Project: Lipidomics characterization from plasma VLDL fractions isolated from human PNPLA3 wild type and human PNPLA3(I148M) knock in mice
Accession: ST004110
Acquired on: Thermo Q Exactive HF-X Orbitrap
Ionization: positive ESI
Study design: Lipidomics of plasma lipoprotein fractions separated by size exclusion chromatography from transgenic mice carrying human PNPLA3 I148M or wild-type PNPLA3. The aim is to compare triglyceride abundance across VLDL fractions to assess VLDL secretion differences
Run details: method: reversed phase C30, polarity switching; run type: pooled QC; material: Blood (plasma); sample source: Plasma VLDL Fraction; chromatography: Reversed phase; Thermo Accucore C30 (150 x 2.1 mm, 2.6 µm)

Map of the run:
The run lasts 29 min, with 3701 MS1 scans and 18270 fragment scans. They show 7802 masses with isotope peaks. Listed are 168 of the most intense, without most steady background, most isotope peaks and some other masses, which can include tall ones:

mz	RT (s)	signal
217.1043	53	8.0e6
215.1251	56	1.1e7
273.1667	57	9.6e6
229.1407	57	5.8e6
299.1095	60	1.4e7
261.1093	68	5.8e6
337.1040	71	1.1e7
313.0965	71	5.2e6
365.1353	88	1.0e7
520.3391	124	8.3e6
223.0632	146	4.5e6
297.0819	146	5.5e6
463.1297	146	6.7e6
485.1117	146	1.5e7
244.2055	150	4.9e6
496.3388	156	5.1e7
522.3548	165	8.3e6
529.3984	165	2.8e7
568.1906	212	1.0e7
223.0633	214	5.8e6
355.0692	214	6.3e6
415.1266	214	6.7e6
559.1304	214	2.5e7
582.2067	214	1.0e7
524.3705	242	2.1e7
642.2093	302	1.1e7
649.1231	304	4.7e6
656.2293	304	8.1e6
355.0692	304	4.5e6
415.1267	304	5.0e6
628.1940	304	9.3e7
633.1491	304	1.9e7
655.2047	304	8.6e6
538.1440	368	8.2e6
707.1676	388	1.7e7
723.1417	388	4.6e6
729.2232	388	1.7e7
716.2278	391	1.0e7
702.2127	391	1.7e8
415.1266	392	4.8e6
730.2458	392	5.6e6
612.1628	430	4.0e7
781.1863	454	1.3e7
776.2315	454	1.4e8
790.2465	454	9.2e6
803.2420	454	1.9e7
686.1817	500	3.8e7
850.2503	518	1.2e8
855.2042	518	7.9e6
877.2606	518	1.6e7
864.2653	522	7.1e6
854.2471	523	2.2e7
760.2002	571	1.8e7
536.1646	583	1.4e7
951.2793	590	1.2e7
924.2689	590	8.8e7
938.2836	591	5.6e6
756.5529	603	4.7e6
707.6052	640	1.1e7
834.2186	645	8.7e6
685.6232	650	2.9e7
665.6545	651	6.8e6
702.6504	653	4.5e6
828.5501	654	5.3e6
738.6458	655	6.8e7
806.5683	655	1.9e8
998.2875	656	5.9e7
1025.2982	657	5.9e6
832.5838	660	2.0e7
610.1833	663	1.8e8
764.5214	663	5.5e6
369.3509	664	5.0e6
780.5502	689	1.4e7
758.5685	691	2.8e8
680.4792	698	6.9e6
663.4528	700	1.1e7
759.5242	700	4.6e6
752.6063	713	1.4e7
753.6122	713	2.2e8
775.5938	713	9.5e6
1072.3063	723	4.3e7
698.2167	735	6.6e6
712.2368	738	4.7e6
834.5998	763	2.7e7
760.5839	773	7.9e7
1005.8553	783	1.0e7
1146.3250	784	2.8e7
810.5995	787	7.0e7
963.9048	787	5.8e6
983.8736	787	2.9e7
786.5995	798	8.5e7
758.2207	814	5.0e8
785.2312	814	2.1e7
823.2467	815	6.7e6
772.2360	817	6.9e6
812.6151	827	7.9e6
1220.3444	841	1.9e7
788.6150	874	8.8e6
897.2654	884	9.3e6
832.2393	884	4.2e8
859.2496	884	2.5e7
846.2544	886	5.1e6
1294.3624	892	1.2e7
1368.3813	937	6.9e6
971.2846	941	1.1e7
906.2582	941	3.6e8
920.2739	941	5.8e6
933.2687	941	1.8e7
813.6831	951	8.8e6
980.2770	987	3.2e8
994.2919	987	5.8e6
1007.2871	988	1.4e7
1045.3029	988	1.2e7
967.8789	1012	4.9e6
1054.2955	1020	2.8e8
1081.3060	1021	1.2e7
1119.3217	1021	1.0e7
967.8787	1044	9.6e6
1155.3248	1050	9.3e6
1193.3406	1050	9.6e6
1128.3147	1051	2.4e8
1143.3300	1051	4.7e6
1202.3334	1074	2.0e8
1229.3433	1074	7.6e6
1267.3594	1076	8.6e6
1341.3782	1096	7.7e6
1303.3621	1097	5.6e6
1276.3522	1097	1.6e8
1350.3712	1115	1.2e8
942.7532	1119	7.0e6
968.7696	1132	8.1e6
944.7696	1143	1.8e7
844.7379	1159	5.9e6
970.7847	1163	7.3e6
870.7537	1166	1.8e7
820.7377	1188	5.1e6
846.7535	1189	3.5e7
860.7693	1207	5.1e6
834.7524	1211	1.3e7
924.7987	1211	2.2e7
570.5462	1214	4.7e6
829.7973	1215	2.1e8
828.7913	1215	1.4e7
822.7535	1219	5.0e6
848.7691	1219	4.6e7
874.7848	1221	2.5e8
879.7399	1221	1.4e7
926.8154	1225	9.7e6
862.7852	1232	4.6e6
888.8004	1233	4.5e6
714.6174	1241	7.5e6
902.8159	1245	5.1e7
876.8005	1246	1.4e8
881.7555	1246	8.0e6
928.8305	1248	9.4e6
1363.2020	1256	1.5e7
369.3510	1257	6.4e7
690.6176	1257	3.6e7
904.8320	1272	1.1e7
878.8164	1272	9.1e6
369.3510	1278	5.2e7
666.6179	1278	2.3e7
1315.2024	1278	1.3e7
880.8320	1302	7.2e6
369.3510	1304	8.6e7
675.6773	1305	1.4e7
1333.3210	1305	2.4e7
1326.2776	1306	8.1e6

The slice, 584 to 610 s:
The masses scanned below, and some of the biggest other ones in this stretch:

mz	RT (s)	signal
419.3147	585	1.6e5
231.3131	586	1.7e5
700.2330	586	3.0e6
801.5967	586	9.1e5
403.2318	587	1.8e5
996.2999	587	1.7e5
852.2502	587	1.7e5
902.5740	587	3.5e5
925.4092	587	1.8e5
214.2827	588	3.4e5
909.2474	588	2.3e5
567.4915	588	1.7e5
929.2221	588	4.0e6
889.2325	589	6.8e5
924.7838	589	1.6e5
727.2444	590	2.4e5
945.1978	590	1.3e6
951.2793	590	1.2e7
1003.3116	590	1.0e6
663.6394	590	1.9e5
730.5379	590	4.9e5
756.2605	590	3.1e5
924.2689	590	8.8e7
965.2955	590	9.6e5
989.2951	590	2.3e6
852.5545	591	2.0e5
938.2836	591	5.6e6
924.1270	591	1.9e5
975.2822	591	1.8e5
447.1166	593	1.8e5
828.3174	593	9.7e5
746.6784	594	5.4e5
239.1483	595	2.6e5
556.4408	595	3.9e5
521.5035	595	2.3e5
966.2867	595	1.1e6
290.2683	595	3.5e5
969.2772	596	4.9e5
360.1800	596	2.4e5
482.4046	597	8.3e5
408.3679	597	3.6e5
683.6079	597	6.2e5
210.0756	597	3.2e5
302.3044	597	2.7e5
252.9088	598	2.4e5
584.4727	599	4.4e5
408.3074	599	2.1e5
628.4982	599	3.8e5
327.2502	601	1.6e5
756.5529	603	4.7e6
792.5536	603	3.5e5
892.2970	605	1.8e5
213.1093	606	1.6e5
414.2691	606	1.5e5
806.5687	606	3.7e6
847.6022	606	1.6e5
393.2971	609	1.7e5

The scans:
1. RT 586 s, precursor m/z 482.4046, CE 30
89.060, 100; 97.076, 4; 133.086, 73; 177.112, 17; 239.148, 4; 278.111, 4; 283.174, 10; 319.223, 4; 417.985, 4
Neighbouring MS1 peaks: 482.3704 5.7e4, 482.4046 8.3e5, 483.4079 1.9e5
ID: Likely formula C25H52O7 ([M+NH4]+, ion C25H56NO7+). Estimated probability 0.92. Class: Organooxygen compounds.
Chance of each structure for C25H52O7 [M+NH4]+: CCCCCCCCCCCCCOCCOCCOCCOCCOCCOCCO: 28%; CCCCCCCCCCCC(C)OCCOCCOCCOCCOCCOCCO (in silico): 6%; something else: 66%
Assigned peaks: 239.148: C10H23O6+

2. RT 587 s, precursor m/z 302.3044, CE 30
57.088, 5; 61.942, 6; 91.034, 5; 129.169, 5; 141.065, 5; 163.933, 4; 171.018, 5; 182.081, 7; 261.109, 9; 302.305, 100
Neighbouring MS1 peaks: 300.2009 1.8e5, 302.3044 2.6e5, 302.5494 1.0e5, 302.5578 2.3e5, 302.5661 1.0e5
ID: Best ion formula, uncertain: C18H40NO2+. This scan alone may not settle the call. The spectrum may be mixed.

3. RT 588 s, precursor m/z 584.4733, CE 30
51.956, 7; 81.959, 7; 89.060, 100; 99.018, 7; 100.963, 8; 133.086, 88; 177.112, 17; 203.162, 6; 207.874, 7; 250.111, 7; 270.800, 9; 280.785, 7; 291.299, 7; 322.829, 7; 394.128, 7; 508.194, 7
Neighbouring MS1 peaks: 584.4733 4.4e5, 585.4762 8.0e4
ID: Best ion formula, uncertain: C30H66NO9+. This scan alone may not settle the call. Estimated probability 0.73.
Chance of each structure for C30H62O9 [M+NH4]+: CCCCCCCCCCCCCCOCCOCCOCCOCCOCCOCCOCCOCCO: 29%; something else: 71%
Assigned peaks: 89.060: C4H9O2+; 133.086: C6H13O3+; 177.112: C8H17O4+

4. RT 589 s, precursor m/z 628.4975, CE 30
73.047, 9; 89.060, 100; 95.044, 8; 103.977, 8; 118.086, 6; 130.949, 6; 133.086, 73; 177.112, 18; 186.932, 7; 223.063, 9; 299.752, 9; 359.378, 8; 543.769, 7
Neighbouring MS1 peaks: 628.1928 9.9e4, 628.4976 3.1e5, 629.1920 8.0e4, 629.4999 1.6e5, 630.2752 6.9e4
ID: Tentatively CCCCCCCCCCCCCCOCCOCCOCCOCCOCCOCCOCCOCCOCCO or a related isomer (C32H66O10, [M+NH4]+). Estimated probability 0.52. Class: Organooxygen compounds.
Chance of each structure for C32H66O10 [M+NH4]+: CCCCCCCCCCCCCCOCCOCCOCCOCCOCCOCCOCCOCCOCCO: 37%; something else: 63%
Assigned peaks: 89.060: C4H9O2+; 133.086: C6H13O3+; 177.112: C8H17O4+

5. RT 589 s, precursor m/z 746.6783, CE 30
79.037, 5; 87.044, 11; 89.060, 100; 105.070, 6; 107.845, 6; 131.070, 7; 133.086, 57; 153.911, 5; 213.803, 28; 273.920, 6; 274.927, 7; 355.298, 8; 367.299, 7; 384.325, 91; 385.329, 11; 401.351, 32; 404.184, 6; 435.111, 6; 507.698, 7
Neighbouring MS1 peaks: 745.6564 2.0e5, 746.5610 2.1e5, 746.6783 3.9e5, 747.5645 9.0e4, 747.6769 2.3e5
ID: By mass alone: 133.086 C6H13O3+, 131.070 C6H11O3+, 105.070 C8H9+, 89.060 C4H9O2+, 87.044 C4H7O2+. No confident formula. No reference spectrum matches.

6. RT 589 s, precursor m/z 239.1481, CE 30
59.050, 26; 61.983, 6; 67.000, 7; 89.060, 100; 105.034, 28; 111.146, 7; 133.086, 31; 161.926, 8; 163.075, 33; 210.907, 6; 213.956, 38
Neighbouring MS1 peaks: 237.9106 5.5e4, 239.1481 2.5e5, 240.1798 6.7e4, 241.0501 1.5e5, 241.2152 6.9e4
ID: The ion is C10H23O6+. Estimated probability 1.00. Class: Organooxygen compounds. May be an in-source fragment.
Assigned peaks: 59.050: C3H7O+; 89.060: C4H9O2+; 105.034: C7H5O+; 133.086: C6H13O3+

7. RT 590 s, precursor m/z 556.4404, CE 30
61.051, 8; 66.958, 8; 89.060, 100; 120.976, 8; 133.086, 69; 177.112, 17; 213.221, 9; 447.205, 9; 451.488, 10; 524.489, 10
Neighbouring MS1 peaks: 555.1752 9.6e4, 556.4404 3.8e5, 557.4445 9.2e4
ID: Tentatively Octaethylene glycol monododecyl ether, CCCCCCCCCCCCOCCOCCOCCOCCOCCOCCOCCOCCO or a related isomer (C28H58O9, [M+NH4]+). Estimated probability 0.52. Class: Organooxygen compounds.
Chance of each structure for C28H58O9 [M+NH4]+: Octaethylene glycol monododecyl ether, CCCCCCCCCCCCOCCOCCOCCOCCOCCOCCOCCOCCO: 41%; something else: 59%
Assigned peaks: 89.060: C4H9O2+; 133.086: C6H13O3+; 177.112: C8H17O4+; 213.221: C14H29O+

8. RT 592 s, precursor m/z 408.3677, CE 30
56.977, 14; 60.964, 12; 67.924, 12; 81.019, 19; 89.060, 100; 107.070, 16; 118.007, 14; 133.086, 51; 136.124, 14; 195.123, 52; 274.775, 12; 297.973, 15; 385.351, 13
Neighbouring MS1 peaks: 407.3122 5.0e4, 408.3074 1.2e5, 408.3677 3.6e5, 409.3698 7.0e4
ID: Tentatively 2-[2-[2-(2-tetradecoxyethoxy)ethoxy]ethoxy]ethanol, CCCCCCCCCCCCCCOCCOCCOCCOCCO or a related isomer (C22H46O5, [M+NH4]+). Estimated probability 0.51. Class: Organooxygen compounds.
Chance of each structure for C22H46O5 [M+NH4]+: 2-[2-[2-(2-tetradecoxyethoxy)ethoxy]ethoxy]ethanol, CCCCCCCCCCCCCCOCCOCCOCCOCCO: 36%; something else: 64%
Assigned peaks: 107.070: C4H11O3+; 195.123: C8H19O5+

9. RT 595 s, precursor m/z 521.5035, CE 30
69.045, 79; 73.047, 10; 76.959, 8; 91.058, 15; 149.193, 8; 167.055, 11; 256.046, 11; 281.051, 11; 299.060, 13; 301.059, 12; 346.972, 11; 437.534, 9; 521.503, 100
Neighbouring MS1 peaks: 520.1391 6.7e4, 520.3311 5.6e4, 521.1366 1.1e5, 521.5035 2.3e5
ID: By mass alone: 69.045 C3H5N2+. Candidate ion formulas, none certain: C33H65N2O2+ 0.15. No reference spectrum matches.

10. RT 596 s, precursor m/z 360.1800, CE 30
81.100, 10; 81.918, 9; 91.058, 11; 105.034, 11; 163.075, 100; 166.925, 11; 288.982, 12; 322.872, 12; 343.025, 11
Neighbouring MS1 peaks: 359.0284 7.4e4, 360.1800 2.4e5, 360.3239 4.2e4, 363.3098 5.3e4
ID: Best ion formula, uncertain: C20H26NO5+. Estimated probability 0.78.
Chance of each structure for C20H22O5 [M+NH4]+: Di(propylene glycol) dibenzoate, CC(COCC(C)OC(=O)c1ccccc1)OC(=O)c1ccccc1: 16%; something else: 84%
Assigned peaks: 105.034: C7H5O+; 163.075: C10H11O2+

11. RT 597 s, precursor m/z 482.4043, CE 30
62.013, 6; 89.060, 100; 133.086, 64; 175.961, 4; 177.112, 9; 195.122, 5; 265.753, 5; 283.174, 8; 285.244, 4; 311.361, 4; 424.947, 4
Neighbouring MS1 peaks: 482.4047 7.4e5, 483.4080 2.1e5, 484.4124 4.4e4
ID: Likely formula C25H52O7 ([M+NH4]+, ion C25H56NO7+). Estimated probability 0.91. Class: Organooxygen compounds.
Chance of each structure for C25H52O7 [M+NH4]+: CCCCCCCCCCCCCOCCOCCOCCOCCOCCOCCO: 28%; CCCCCCCCCCCC(C)OCCOCCOCCOCCOCCOCCO (in silico): 6%; something else: 66%

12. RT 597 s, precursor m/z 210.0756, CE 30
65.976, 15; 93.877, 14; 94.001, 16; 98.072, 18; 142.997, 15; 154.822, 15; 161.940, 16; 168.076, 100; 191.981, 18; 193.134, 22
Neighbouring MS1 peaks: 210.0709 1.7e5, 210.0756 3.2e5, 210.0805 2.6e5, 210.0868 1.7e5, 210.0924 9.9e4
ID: By mass alone: 168.076 C7H10N3O2+, 98.072 C4H8N3+. No confident formula. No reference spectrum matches. The spectrum may be mixed.

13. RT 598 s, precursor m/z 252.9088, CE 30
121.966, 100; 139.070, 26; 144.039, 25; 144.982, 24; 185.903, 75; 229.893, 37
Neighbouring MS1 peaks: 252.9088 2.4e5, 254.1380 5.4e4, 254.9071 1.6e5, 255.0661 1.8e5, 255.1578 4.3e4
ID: Likely inorganic or metal-containing ion. Estimated probability 0.80.

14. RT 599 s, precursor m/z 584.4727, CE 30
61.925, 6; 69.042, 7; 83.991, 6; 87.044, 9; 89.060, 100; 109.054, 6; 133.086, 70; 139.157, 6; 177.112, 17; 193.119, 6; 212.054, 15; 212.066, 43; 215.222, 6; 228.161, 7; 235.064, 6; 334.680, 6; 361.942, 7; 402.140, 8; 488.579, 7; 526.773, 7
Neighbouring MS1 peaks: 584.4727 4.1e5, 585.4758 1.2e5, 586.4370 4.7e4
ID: Likely formula C30H62O9 ([M+NH4]+, ion C30H66NO9+). Estimated probability 0.74.
Chance of each structure for C30H62O9 [M+NH4]+: CCCCCCCCCCCCCCOCCOCCOCCOCCOCCOCCOCCOCCO: 46%; something else: 54%
Assigned peaks: 87.044: C4H7O2+; 89.060: C4H9O2+; 133.086: C6H13O3+; 177.112: C8H17O4+

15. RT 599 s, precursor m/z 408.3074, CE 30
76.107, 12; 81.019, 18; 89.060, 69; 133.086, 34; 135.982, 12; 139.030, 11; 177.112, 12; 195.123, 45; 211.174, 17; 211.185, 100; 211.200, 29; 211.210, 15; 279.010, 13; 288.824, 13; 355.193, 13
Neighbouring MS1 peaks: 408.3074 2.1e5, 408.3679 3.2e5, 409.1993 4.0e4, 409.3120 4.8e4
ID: By mass alone: 133.086 C6H13O3+, 89.060 C4H9O2+. No confident formula. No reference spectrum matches. The spectrum may be mixed.

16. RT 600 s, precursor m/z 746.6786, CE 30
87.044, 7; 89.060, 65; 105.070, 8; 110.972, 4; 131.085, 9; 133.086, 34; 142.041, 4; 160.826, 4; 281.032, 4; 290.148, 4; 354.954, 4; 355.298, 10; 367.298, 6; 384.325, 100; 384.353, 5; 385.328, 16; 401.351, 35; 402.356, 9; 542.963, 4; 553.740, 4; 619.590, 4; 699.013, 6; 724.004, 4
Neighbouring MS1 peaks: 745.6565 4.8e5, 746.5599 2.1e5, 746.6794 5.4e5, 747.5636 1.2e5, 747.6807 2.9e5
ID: By mass alone: 133.086 C6H13O3+, 131.085 C10H11+, 105.070 C8H9+, 89.060 C4H9O2+, 87.044 C4H7O2+. No confident formula. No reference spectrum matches.

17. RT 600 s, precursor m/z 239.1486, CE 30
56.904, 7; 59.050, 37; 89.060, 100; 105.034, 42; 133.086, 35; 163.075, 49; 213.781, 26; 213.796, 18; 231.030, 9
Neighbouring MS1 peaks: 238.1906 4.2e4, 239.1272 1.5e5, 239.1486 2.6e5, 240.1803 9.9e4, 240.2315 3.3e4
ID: The ion is C10H23O6+. May be an in-source fragment. Estimated probability 0.97.
Assigned peaks: 59.050: C3H7O+; 89.060: C4H9O2+; 105.034: C7H5O+; 133.086: C6H13O3+

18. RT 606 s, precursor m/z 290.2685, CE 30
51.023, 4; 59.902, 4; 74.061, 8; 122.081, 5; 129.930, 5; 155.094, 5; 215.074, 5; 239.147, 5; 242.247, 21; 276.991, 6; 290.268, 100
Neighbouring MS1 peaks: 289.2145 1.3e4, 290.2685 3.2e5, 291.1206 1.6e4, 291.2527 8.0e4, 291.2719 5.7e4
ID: Best ion formula, uncertain: C16H36NO3+. This scan alone may not settle the call. Estimated probability 0.80.
Assigned peaks: 51.023: C4H3+; 74.061: C3H8NO+; 122.081: C4H12NO3+; 242.247: C15H32NO+ (CH4O2 lost); 290.268: precursor

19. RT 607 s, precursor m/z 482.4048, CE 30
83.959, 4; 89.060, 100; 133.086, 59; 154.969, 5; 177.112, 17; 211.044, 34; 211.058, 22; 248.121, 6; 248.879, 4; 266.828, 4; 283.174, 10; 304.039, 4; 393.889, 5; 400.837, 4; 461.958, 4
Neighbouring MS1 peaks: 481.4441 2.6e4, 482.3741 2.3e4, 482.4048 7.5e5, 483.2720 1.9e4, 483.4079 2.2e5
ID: Likely formula C25H52O7 ([M+NH4]+, ion C25H56NO7+). Estimated probability 0.84. Class: Organooxygen compounds. This scan alone may not settle the call.
Chance of each structure for C25H52O7 [M+NH4]+: CCCCCCCCCCCCCOCCOCCOCCOCCOCCOCCO: 22%; CCCCCCCCCCCC(C)OCCOCCOCCOCCOCCOCCO (in silico): 6%; something else: 72%

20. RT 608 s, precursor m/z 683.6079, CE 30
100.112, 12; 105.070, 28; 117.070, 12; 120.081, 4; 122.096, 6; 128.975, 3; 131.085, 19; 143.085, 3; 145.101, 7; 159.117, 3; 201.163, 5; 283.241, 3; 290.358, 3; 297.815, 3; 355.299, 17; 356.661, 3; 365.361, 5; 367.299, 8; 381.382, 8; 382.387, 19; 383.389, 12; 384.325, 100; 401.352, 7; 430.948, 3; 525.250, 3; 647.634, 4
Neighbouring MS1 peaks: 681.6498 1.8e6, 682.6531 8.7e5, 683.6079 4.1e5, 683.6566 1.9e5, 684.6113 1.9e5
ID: By mass alone: 145.101 C11H13+, 131.085 C10H11+, 122.096 C8H12N+, 117.070 C9H9+, 105.070 C8H9+, 100.112 C6H14N+. No confident formula. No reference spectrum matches.

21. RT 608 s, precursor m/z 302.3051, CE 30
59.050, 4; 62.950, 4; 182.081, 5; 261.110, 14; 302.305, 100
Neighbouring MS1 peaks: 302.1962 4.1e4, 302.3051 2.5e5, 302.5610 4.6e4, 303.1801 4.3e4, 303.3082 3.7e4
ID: Best ion formula, uncertain: C18H40NO2+.

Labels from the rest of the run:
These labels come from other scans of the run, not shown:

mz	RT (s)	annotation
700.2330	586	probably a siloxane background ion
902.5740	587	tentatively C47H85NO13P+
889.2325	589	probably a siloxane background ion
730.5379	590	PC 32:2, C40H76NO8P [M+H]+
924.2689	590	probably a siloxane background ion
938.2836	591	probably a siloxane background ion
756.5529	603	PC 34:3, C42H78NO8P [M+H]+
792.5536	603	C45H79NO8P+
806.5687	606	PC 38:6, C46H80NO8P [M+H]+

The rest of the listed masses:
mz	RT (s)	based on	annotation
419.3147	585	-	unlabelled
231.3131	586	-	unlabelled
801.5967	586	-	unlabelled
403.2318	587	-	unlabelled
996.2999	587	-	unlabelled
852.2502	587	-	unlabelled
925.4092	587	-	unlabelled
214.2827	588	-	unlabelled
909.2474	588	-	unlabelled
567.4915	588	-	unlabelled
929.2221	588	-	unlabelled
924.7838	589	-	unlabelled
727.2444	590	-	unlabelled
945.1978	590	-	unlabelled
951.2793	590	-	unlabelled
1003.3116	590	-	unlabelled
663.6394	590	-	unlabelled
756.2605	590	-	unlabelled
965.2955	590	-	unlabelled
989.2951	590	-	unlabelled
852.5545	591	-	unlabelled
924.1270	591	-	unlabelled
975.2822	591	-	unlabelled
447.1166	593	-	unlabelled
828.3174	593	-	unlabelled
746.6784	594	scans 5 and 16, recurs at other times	unlabelled (perhaps background, or a peak's tail)
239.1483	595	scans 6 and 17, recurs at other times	C10H23O6+ (perhaps background, or a peak's tail)
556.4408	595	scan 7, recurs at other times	tentatively Octaethylene glycol monododecyl ether or an isomer, C28H58O9 [M+NH4]+, usually a lab contaminant (perhaps background, or a peak's tail)
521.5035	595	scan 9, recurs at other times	unlabelled (perhaps background, or a peak's tail)
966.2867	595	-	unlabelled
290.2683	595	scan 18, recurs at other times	tentatively C16H36NO3+ (perhaps background, or a peak's tail)
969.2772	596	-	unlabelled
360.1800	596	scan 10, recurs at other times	tentatively C20H26NO5+ (perhaps background, or a peak's tail)
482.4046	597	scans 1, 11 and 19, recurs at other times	probably C25H52O7 [M+NH4]+ (perhaps background, or a peak's tail)
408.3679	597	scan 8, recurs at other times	tentatively 2-[2-[2-(2-tetradecoxyethoxy)ethoxy]ethoxy]ethanol or an isomer, C22H46O5 [M+NH4]+, usually a lab contaminant (perhaps background, or a peak's tail)
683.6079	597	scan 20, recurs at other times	unlabelled (perhaps background, or a peak's tail)
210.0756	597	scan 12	unlabelled
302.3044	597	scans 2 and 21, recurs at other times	tentatively C18H40NO2+ (the spectrum may be mixed) (perhaps background, or a peak's tail)
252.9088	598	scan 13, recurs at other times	probably an inorganic or metal-containing ion (perhaps background, or a peak's tail)
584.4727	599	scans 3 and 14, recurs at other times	probably C30H62O9 [M+NH4]+ (perhaps background, or a peak's tail)
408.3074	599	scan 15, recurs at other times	unlabelled (perhaps background, or a peak's tail)
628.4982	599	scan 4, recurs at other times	tentatively CCCCCCCCCCCCCCOCCOCCOCCOCCOCCOCCOCCOCCOCCO or an isomer, C32H66O10 [M+NH4]+, usually a lab contaminant (perhaps background, or a peak's tail)
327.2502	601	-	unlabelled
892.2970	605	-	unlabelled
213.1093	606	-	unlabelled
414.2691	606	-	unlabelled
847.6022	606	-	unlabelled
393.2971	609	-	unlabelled